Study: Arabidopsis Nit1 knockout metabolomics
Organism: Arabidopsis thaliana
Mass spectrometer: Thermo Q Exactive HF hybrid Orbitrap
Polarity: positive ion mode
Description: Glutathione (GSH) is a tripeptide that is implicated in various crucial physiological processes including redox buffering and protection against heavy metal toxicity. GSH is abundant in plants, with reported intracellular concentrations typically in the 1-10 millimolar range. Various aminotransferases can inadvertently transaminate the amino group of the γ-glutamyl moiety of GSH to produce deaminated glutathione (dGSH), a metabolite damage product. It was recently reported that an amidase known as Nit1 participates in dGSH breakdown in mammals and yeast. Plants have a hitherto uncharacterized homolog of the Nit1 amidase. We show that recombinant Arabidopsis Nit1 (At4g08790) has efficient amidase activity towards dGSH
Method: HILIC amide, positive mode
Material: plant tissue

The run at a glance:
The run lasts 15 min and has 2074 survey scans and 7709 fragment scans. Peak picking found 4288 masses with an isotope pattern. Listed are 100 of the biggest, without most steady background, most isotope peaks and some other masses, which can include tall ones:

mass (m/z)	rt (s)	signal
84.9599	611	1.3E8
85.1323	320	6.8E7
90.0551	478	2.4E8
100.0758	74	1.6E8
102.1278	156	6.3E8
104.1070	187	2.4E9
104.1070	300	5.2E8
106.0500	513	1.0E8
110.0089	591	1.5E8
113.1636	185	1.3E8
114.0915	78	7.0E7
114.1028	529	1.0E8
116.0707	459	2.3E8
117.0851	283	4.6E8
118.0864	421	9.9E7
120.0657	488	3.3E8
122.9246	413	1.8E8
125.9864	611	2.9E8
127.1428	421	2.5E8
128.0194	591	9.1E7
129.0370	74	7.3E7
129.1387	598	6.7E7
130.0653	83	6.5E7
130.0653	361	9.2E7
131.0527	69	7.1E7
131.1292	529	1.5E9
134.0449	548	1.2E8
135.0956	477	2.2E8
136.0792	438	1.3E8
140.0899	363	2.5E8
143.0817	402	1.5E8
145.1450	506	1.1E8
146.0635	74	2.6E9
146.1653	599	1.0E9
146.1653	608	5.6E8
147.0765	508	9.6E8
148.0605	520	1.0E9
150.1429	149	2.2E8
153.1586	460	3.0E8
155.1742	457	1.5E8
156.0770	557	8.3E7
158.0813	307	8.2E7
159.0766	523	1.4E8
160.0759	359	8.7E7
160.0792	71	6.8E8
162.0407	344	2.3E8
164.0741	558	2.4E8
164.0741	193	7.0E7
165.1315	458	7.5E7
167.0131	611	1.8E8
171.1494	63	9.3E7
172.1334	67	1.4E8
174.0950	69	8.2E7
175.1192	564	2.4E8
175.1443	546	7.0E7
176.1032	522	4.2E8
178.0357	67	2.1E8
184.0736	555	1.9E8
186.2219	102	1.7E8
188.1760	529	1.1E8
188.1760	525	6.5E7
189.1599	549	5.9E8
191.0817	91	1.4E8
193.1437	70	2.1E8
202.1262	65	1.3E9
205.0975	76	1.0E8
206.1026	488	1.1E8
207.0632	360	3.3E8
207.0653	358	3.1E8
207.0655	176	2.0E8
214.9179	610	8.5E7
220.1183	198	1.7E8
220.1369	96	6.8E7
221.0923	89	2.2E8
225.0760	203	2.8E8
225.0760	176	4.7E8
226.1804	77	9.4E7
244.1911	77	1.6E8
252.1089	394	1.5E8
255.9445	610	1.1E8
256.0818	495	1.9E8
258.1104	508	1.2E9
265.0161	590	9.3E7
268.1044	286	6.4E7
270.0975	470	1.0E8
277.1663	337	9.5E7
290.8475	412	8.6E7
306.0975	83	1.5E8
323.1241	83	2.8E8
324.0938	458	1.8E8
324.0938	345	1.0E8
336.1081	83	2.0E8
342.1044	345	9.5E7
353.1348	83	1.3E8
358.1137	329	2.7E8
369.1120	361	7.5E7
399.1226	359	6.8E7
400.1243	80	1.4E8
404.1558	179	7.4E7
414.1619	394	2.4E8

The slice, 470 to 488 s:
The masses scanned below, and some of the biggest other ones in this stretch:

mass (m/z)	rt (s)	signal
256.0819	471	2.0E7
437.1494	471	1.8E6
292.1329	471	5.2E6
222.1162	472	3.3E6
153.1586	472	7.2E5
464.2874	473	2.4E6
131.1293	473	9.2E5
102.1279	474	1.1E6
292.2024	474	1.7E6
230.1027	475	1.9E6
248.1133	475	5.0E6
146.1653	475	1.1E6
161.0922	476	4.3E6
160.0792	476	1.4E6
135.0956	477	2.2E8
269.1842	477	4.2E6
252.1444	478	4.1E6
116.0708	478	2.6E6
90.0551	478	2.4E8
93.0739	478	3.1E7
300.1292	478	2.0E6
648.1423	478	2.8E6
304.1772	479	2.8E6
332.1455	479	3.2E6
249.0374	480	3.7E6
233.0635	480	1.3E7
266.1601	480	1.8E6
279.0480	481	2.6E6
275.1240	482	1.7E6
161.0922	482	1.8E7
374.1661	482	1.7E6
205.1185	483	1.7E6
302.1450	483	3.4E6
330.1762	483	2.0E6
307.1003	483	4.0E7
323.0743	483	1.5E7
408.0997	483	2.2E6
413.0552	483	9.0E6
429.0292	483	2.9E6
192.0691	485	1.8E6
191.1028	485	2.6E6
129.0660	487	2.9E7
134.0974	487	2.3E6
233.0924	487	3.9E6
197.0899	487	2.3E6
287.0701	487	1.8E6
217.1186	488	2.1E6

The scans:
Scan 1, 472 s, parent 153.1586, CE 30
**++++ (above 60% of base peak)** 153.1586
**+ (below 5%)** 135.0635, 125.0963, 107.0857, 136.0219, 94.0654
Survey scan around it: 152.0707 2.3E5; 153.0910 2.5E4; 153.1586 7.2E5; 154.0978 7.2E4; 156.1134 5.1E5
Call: Formula: undetermined. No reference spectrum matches.

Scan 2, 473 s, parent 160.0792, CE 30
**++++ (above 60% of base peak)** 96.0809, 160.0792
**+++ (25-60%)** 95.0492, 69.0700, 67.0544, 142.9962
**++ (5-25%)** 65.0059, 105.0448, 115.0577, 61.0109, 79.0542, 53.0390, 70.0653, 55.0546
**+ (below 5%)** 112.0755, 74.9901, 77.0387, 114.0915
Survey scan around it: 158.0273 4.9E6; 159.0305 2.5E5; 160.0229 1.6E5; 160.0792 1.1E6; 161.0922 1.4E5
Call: Tentatively 6-methylsulfinylhexanenitrile, C[S+]([O-])CCCCCC#N (C7H13NOS, [M+H]+). Estimated probability 0.52.
Chance of each structure for C7H13NOS [M+H]+:
6-methylsulfinylhexanenitrile, C[S+]([O-])CCCCCC#N 0.52
6-(methylthio)hexanenitrile oxide, CSCCCCCC#[N+][O-] 0.07
something else 0.41
Fragment ions:
53.0390 = C4H5+
55.0546 = C4H7+
61.0109 = C2H5S+ loss of C5H9NO
65.0059 = CH5OS+ loss of C6H9N
67.0544 = C5H7+ loss of C2H7NOS
69.0700 = C5H9+ loss of C2H5NOS
70.0653 = C4H8N+ loss of C3H6OS
79.0542 = C6H7+
95.0492 = C6H7O+
96.0809 = C6H10N+ loss of CH4OS
112.0755 = C6H10NO+ loss of CH4S
115.0577 = C6H11S+ loss of CH3NO
160.0792 = precursor

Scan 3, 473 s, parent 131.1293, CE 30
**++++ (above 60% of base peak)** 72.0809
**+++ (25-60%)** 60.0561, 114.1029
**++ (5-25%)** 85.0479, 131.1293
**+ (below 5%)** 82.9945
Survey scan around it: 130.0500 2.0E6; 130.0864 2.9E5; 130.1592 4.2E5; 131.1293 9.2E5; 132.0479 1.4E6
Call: Likely Agmatine, N=C(N)NCCCCN or a close isomer (C5H14N4, [M+H]+). Estimated probability 0.82. Class: Organonitrogen compounds.
Chance of each structure for C5H14N4 [M+H]+:
Agmatine, N=C(N)NCCCCN 0.45
something else 0.55
Fragment ions:
72.0809 = C4H10N+ loss of CH5N3
114.1029 = C5H12N3+ loss of NH3
131.1293 = precursor

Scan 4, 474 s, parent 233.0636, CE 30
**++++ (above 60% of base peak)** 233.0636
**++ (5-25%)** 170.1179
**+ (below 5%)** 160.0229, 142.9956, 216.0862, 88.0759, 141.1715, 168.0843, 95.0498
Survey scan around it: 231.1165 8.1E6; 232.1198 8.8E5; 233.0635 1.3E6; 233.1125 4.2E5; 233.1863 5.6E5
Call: Composition C7H14NaO7+; not identified further. This ion alone may not settle the call.

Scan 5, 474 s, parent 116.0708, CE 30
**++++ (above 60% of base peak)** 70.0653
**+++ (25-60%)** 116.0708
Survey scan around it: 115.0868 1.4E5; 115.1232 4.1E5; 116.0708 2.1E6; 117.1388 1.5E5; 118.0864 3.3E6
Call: Proline, O=C(O)C1CCCN1; C5H9NO2, [M+H]+. No standard was run. Estimated probability 0.90. Class: Carboxylic acids and derivatives. This scan alone may not settle the call.
Chance of each structure for C5H9NO2 [M+H]+:
Proline, O=C(O)C1CCCN1 0.90
something else 0.10
Fragment ions:
70.0653 = C4H8N+ pyrrolinium (proline/pyrrolidine immonium)
116.0708 = precursor

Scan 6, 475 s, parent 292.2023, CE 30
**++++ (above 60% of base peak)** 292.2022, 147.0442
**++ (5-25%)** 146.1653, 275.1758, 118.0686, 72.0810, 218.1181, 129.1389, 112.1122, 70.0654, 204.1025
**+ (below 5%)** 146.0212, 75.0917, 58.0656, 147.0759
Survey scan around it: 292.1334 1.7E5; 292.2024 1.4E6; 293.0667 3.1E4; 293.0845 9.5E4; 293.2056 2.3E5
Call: Tentatively p-Coumaroyl spermidine, NCCCNCCCCNC(=O)C=Cc1ccc(O)cc1 (C16H25N3O2, [M+H]+). Estimated probability 0.53.
Chance of each structure for C16H25N3O2 [M+H]+:
p-Coumaroyl spermidine, NCCCNCCCCNC(=O)C=Cc1ccc(O)cc1 0.53
NCCCCNCCCNC(=O)C=Cc1ccc(O)cc1 (in silico) 0.04
something else 0.43
Fragment ions:
70.0654 = C4H8N+
72.0810 = C4H10N+
112.1122 = C7H14N+
129.1389 = C7H17N2+
146.1653 = C7H20N3+
147.0442 = C9H7O2+
204.1025 = C12H14NO2+ loss of C4H12N2
218.1181 = C13H16NO2+ loss of C3H10N2
275.1758 = C16H23N2O2+ loss of NH3
292.2022 = precursor

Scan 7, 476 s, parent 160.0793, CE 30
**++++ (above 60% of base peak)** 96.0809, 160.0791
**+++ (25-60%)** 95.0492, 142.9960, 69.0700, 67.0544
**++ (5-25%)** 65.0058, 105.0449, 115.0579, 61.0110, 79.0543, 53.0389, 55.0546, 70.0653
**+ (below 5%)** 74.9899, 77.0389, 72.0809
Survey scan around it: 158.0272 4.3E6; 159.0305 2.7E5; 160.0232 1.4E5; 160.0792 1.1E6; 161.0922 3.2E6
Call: Tentatively 6-methylsulfinylhexanenitrile, C[S+]([O-])CCCCCC#N (C7H13NOS, [M+H]+). Estimated probability 0.52.
Chance of each structure for C7H13NOS [M+H]+:
6-methylsulfinylhexanenitrile, C[S+]([O-])CCCCCC#N 0.52
6-(methylthio)hexanenitrile oxide, CSCCCCCC#[N+][O-] 0.07
something else 0.41
Fragment ions:
53.0389 = C4H5+
55.0546 = C4H7+
61.0110 = C2H5S+ loss of C5H9NO
65.0058 = CH5OS+ loss of C6H9N
67.0544 = C5H7+ loss of C2H7NOS
69.0700 = C5H9+ loss of C2H5NOS
70.0653 = C4H8N+ loss of C3H6OS
79.0543 = C6H7+
95.0492 = C6H7O+
96.0809 = C6H10N+ loss of CH4OS
115.0579 = C6H11S+ loss of CH3NO
160.0791 = precursor

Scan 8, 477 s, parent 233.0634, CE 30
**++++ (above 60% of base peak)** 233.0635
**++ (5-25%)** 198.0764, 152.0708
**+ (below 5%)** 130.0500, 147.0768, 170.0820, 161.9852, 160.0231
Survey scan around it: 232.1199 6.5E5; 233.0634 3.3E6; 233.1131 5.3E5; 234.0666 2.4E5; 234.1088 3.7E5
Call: Ion formula probably C7H14NaO7+. This ion alone may not settle the call.

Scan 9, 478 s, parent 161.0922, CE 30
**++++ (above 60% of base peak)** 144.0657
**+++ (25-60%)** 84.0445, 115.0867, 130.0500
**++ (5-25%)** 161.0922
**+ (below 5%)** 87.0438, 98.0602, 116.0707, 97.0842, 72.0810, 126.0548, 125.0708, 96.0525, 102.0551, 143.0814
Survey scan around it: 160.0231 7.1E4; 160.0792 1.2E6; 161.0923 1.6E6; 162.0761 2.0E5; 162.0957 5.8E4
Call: Tentatively N5-methylglutamine, CNC(=O)CCC(N)C(=O)O (C6H12N2O3, [M+H]+). Estimated probability 0.69.
Chance of each structure for C6H12N2O3 [M+H]+:
N5-methylglutamine, CNC(=O)CCC(N)C(=O)O 0.69
something else 0.31
Fragment ions:
84.0445 = C4H6NO+ loss of C2H7NO2
87.0438 = C4H7O2+ loss of C2H6N2O
98.0602 = C5H8NO+ loss of CH5NO2
115.0867 = C5H11N2O+ loss of CH2O2
116.0707 = C5H10NO2+ loss of CH3NO
130.0500 = C5H8NO3+ loss of CH5N
144.0657 = C6H10NO3+ loss of NH3
161.0922 = precursor

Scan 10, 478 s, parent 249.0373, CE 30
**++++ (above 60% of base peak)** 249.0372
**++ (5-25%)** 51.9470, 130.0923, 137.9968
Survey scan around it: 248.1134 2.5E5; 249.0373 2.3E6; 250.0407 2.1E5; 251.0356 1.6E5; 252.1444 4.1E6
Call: Ion formula probably C7H14KO7+. This ion alone may not settle the call.

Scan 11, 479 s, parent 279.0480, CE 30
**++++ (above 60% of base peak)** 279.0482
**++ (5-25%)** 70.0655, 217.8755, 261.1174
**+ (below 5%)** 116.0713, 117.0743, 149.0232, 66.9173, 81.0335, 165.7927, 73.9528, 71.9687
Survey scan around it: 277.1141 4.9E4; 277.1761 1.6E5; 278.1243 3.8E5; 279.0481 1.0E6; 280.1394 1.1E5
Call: Fragments with one fitting formula: 149.0232 C8H5O3+, 81.0335 C5H5O+, 70.0655 C4H8N+. Possible markers: 149.0232 (phthalate), 70.0655 (proline immonium). Formula: undetermined. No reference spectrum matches.

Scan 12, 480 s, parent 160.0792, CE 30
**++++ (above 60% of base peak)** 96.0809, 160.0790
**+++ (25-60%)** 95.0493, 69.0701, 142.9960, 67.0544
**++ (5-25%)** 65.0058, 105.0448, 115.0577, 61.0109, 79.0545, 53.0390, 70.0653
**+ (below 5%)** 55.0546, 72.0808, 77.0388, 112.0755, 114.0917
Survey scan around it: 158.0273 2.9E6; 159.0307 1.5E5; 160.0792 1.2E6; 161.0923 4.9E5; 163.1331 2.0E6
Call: Tentatively 6-methylsulfinylhexanenitrile, C[S+]([O-])CCCCCC#N (C7H13NOS, [M+H]+). Estimated probability 0.52.
Chance of each structure for C7H13NOS [M+H]+:
6-methylsulfinylhexanenitrile, C[S+]([O-])CCCCCC#N 0.52
6-(methylthio)hexanenitrile oxide, CSCCCCCC#[N+][O-] 0.07
something else 0.41
Fragment ions:
53.0390 = C4H5+
55.0546 = C4H7+
61.0109 = C2H5S+ loss of C5H9NO
65.0058 = CH5OS+ loss of C6H9N
67.0544 = C5H7+ loss of C2H7NOS
69.0701 = C5H9+ loss of C2H5NOS
70.0653 = C4H8N+ loss of C3H6OS
72.0808 = C4H10N+ loss of C3H4OS
79.0545 = C6H7+
95.0493 = C6H7O+
96.0809 = C6H10N+ loss of CH4OS
115.0577 = C6H11S+ loss of CH3NO
160.0790 = precursor

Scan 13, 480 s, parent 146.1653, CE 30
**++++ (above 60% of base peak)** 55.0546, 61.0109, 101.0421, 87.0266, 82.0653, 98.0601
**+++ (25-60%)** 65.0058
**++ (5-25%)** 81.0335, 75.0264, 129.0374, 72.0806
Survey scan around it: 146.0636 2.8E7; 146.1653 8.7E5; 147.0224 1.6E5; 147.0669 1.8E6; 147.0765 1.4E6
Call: Likely spermidine, NCCCCNCCCN or a close isomer (C7H19N3, [M+H]+). Much of the strong signal is not assigned to this ion. The spectrum may be mixed.

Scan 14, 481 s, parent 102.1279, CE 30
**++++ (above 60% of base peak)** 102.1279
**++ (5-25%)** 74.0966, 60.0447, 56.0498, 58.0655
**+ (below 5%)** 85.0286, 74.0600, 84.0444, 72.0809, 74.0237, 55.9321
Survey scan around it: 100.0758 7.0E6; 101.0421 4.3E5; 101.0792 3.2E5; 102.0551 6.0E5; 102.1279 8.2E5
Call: Tentatively Triethylamine, CCN(CC)CC (C6H15N, [M+H]+).

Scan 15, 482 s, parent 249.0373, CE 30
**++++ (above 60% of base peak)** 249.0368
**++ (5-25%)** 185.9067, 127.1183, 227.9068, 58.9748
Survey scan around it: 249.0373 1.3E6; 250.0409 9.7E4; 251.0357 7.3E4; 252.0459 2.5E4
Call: Likely inorganic or metal-containing ion. Estimated probability 0.65.

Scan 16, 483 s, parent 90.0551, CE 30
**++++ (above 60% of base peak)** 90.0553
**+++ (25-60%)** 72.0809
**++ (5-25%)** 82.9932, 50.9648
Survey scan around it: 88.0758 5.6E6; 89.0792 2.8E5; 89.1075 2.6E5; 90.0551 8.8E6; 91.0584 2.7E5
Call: Composition C3H8NO2+; not identified further.

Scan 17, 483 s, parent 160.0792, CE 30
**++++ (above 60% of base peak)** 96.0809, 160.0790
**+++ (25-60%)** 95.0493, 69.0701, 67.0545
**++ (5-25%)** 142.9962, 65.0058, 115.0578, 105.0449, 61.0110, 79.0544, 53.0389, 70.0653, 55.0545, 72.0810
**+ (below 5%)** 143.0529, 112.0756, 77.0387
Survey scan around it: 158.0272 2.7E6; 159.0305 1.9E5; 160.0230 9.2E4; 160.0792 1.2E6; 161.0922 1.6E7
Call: Tentatively 6-methylsulfinylhexanenitrile, C[S+]([O-])CCCCCC#N (C7H13NOS, [M+H]+). Estimated probability 0.51.
Chance of each structure for C7H13NOS [M+H]+:
6-methylsulfinylhexanenitrile, C[S+]([O-])CCCCCC#N 0.51
6-(methylthio)hexanenitrile oxide, CSCCCCCC#[N+][O-] 0.07
something else 0.42
Fragment ions:
53.0389 = C4H5+
55.0545 = C4H7+
61.0110 = C2H5S+ loss of C5H9NO
65.0058 = CH5OS+ loss of C6H9N
67.0545 = C5H7+ loss of C2H7NOS
69.0701 = C5H9+ loss of C2H5NOS
70.0653 = C4H8N+ loss of C3H6OS
72.0810 = C4H10N+ loss of C3H4OS
79.0544 = C6H7+
95.0493 = C6H7O+
96.0809 = C6H10N+ loss of CH4OS
115.0578 = C6H11S+ loss of CH3NO
160.0790 = precursor

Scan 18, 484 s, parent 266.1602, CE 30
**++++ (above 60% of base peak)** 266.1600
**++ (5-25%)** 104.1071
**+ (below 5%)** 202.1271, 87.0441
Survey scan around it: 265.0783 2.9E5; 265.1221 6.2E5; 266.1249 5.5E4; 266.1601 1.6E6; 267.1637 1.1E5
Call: Ion formula probably C11H24NO6+. Estimated probability 0.81.
Fragment ions:
104.1071 = C5H14NO+
266.1600 = precursor

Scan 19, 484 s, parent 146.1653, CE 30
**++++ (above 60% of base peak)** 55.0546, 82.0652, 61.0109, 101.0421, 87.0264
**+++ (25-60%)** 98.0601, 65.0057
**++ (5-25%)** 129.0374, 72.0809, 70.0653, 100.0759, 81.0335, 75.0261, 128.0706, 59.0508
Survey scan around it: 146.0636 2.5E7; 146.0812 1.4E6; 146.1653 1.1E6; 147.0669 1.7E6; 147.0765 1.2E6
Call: Likely spermidine, NCCCCNCCCN or a close isomer (C7H19N3, [M+H]+). Much of the strong signal is not assigned to this ion. The spectrum may be mixed.

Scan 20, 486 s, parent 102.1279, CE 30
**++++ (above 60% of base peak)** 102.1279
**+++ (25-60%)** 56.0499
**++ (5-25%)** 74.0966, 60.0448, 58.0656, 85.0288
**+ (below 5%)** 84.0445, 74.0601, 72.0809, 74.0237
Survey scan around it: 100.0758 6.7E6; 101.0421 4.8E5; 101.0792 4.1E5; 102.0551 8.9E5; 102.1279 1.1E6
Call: Composition C6H16N+; not identified further. The spectrum may be mixed.

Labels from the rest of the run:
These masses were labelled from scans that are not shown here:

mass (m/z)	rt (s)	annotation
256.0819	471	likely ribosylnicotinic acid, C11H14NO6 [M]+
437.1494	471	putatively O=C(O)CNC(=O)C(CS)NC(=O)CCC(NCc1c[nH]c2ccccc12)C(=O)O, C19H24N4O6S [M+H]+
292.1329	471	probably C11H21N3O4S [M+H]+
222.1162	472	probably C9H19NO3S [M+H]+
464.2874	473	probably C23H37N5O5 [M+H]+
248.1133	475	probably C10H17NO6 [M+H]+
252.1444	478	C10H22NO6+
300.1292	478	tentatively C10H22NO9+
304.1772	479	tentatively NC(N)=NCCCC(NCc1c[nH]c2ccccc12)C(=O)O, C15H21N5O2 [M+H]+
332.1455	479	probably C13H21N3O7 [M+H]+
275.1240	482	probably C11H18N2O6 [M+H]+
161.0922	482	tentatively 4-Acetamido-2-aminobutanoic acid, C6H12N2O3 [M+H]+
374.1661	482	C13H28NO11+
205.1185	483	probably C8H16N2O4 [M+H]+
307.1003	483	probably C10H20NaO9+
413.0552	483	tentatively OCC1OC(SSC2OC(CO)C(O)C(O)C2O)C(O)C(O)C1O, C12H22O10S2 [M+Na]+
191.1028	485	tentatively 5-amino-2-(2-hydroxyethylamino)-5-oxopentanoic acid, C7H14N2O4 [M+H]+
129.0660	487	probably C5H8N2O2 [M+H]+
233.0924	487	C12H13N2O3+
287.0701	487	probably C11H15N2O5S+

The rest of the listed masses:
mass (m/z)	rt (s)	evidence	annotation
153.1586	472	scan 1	not assigned
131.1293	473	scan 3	likely Agmatine or an isomer, C5H14N4 [M+H]+
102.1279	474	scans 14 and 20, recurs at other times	tentatively Triethylamine, C6H15N [M+H]+, usually a lab contaminant (perhaps background, or a peak's tail)
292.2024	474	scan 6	tentatively p-Coumaroyl spermidine, C16H25N3O2 [M+H]+
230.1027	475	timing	probably [M+H-H2O]+ of the molecule that gives 248.1133 (C10H17NO6)
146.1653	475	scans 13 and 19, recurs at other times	likely spermidine or an isomer, C7H19N3 [M+H]+ (the spectrum may be mixed) (perhaps background, or a peak's tail)
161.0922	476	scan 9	tentatively N5-methylglutamine, C6H12N2O3 [M+H]+
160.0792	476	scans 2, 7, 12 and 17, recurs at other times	tentatively 6-methylsulfinylhexanenitrile, C7H13NOS [M+H]+ (perhaps background, or a peak's tail)
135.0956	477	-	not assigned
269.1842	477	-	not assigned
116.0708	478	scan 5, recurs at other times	likely Proline, C5H9NO2 [M+H]+ (perhaps background, or a peak's tail)
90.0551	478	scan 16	probably C3H8NO2+
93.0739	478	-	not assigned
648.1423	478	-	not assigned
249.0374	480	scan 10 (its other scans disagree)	tentatively C7H14KO7+
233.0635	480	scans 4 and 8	probably C7H14NaO7+
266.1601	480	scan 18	tentatively C11H24NO6+
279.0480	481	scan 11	not assigned
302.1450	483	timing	probably [M+NH4]+ of the molecule that gives 307.1003 (C10H20O9)
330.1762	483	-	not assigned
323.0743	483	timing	probably [M+K]+ of the molecule that gives 307.1003 (C10H20O9)
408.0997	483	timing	probably [M+NH4]+ of the molecule that gives 413.0552 (tentatively OCC1OC(SSC2OC(CO)C(O)C(O)C2O)C(O)C(O)C1O)
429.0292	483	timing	probably [M+K]+ of the molecule that gives 413.0552 (tentatively OCC1OC(SSC2OC(CO)C(O)C(O)C2O)C(O)C(O)C1O)
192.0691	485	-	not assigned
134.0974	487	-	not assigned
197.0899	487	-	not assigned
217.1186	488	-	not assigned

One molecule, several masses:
- At 475 s, 2 masses probably come from one molecule, C10H17NO6: 248.1133 [M+H]+ and 230.1027 [M+H-H2O]+.
- At 483 s, 3 masses probably come from one molecule, tentatively OCC1OC(SSC2OC(CO)C(O)C(O)C2O)C(O)C(O)C1O (C12H22O10S2): 413.0552 [M+Na]+, 408.0997 [M+NH4]+ and 429.0292 [M+K]+.
- At 483 s, 3 masses probably come from one molecule, C10H20O9: 307.1003 [M+Na]+, 302.1450 [M+NH4]+ and 323.0743 [M+K]+.